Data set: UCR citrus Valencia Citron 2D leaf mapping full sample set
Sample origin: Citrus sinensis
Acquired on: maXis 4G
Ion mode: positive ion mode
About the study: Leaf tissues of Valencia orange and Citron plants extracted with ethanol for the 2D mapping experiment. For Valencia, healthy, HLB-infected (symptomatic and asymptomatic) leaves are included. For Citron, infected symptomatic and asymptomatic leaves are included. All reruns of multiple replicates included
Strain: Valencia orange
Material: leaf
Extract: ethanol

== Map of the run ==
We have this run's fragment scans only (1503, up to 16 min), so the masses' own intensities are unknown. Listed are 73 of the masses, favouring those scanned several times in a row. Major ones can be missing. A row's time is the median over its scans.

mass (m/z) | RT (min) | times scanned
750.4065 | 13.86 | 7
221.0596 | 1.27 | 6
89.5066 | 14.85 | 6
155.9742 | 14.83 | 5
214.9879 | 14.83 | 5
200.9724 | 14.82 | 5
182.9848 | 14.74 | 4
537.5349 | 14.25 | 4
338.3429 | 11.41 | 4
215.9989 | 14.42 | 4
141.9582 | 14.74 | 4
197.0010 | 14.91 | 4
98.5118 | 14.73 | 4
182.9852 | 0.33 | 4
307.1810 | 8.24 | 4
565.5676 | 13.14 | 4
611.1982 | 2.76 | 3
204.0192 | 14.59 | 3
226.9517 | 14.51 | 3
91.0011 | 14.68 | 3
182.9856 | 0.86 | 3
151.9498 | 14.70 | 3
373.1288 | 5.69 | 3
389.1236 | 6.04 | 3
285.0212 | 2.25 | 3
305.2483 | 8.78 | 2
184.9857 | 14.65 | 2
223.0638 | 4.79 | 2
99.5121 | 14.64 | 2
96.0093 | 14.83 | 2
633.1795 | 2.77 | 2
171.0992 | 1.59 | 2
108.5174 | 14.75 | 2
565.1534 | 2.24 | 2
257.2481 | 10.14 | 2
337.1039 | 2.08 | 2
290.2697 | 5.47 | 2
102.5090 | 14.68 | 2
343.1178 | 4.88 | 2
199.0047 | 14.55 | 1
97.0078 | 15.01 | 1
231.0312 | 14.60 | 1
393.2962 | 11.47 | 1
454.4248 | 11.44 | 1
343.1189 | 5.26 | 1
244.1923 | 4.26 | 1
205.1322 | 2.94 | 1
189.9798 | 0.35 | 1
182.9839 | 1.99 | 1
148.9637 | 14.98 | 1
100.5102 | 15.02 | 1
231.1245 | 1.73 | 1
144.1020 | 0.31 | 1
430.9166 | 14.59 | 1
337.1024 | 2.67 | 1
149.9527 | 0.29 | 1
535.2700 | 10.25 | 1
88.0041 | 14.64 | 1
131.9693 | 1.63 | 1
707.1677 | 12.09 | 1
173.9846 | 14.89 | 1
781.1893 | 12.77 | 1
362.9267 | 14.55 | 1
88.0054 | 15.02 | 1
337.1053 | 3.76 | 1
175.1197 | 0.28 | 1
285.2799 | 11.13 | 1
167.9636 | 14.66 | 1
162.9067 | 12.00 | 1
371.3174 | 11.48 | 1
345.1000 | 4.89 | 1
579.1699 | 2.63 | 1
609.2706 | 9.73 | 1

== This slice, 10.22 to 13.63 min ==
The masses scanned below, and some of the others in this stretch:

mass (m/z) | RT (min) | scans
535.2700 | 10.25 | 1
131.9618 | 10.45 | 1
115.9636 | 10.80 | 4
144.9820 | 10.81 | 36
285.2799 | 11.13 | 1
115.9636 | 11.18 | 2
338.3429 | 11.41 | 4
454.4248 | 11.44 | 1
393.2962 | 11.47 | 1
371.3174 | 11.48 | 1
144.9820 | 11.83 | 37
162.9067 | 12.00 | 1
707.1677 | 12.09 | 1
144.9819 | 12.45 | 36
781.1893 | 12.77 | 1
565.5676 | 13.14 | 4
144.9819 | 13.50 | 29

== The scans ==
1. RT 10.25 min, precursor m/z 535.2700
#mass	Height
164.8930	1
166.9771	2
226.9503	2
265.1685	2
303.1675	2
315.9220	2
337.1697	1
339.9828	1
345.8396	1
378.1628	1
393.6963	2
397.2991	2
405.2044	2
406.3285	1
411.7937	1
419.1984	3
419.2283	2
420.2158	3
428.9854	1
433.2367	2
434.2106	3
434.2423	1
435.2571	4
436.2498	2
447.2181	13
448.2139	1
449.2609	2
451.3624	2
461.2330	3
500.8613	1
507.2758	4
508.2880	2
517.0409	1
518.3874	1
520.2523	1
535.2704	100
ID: Best ion formula, uncertain: C33H35N4O3+. Class: Tetrapyrroles and derivatives.
Assigned peaks: 535.2704 C33H35N4O3+ (precursor); 507.2758 C32H35N4O2+ (CO lost); 461.2330 C30H29N4O+ (C3H6O2 lost); 449.2609 C31H33N2O+ (C2H2N2O2 lost); 447.2181 C29H27N4O+ (C4H8O2 lost); 434.2106 C30H28NO2+; 433.2367 C29H29N4+; 419.2283 C26H31N2O3+; 419.1984 C30H27O2+; 405.2044 C27H25N4+; 337.1697 C24H21N2+; 303.1675 C17H23N2O3+; 265.1685 C18H21N2+

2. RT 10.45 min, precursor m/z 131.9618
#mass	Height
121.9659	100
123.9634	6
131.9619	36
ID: Likely inorganic or metal-containing ion. This scan alone may not settle the call.

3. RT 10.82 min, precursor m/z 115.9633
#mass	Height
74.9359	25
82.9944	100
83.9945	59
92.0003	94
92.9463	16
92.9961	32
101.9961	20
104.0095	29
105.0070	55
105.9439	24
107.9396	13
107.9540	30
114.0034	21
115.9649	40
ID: Likely inorganic or metal-containing ion. This scan alone may not settle the call.

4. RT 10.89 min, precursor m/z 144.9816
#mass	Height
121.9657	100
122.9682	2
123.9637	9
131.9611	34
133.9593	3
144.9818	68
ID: Likely inorganic or metal-containing ion.

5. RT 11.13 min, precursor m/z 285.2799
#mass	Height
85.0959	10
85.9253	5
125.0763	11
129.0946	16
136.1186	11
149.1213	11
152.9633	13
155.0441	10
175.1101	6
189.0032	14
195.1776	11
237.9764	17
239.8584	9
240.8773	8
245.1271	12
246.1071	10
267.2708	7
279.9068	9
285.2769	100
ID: Ion formula C18H37O2+; adduct and structure open. This scan alone may not settle the call. Some main peaks are unassigned, so the spectrum may be mixed.

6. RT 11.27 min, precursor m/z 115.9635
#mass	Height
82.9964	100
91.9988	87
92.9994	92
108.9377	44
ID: Likely inorganic or metal-containing ion. This scan alone may not settle the call.

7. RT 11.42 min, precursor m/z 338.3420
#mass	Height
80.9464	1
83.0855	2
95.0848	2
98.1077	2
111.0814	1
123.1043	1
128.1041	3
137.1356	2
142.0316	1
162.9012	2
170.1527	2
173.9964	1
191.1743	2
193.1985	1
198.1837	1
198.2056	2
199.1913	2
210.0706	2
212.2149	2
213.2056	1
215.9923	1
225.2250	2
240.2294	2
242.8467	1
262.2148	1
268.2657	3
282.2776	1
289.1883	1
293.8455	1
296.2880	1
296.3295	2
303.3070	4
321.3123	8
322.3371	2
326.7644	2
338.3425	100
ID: Best ion formula, uncertain: C22H44NO+.

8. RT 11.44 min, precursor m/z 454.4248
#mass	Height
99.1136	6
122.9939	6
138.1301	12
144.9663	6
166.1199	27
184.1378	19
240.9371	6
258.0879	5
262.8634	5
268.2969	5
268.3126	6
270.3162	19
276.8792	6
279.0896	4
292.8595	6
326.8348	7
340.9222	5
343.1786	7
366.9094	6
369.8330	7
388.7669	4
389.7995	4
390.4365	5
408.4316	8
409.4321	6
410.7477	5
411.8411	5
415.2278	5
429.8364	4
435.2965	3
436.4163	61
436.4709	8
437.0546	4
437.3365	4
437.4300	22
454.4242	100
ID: Best ion formula, uncertain: C28H56NO3+.

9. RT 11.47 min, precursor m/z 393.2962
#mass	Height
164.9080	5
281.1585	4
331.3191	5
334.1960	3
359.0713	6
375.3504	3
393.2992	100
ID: Best ion formula, uncertain: C22H42NaO4+. Another ion of the same compound would help confirm this.

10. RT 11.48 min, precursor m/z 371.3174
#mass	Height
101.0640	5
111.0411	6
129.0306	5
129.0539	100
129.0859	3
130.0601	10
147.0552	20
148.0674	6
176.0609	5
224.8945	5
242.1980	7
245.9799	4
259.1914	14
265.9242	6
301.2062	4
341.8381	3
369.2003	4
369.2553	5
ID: Best ion formula, uncertain: C22H43O4+.
Assigned peaks: 259.1914 C14H27O4+; 129.0539 C6H9O3+

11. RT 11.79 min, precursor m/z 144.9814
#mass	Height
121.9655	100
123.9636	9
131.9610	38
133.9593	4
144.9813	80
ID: Likely inorganic or metal-containing ion.

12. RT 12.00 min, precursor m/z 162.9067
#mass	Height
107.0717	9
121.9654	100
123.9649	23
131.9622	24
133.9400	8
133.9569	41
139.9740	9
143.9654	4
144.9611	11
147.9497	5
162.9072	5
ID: Likely inorganic or metal-containing ion.

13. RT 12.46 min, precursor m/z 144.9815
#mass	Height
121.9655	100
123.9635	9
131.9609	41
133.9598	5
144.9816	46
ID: Likely inorganic or metal-containing ion.

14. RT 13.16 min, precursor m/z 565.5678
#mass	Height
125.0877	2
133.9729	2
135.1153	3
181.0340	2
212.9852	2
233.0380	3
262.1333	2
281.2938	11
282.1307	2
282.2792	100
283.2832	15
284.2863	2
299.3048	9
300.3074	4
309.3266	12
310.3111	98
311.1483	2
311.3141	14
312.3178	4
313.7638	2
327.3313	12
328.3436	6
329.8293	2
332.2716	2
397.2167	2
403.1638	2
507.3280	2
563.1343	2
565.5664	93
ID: Likely N-[2-(hexadecanoylamino)ethyl]octadecanamide, CCCCCCCCCCCCCCCCCC(=O)NCCNC(=O)CCCCCCCCCCCCCCC or a close isomer (C36H72N2O2, [M+H]+).
Assigned peaks: 565.5664 C36H73N2O2+ (precursor); 310.3111 C20H40NO+; 309.3266 C20H41N2+; 299.3048 C18H39N2O+; 282.2792 C18H36NO+; 281.2938 C18H37N2+

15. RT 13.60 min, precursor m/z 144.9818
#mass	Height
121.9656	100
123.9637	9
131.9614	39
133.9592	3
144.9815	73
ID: Likely inorganic or metal-containing ion.

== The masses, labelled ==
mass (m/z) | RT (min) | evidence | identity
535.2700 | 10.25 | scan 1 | tentatively C33H35N4O3+
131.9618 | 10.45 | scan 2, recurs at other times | probably an inorganic or metal-containing ion (perhaps background, or a peak's tail)
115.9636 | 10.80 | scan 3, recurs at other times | probably an inorganic or metal-containing ion (perhaps background, or a peak's tail)
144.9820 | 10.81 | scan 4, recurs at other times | probably an inorganic or metal-containing ion (perhaps background, or a peak's tail)
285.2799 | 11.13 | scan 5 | probably C18H37O2+ (the spectrum may be mixed)
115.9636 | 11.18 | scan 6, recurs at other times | probably an inorganic or metal-containing ion (perhaps background, or a peak's tail)
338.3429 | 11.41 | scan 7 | tentatively C22H44NO+
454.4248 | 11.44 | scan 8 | tentatively C28H56NO3+
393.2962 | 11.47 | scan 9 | tentatively C22H42NaO4+
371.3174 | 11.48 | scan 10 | tentatively C22H43O4+
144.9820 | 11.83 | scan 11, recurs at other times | probably an inorganic or metal-containing ion (perhaps background, or a peak's tail)
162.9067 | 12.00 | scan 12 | probably an inorganic or metal-containing ion
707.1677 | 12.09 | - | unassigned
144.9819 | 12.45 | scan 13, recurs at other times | probably an inorganic or metal-containing ion (perhaps background, or a peak's tail)
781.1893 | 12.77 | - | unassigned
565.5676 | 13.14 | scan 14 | likely N-[2-(hexadecanoylamino)ethyl]octadecanamide or an isomer, C36H72N2O2 [M+H]+, usually a lab contaminant
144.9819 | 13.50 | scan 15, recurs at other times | probably an inorganic or metal-containing ion (perhaps background, or a peak's tail)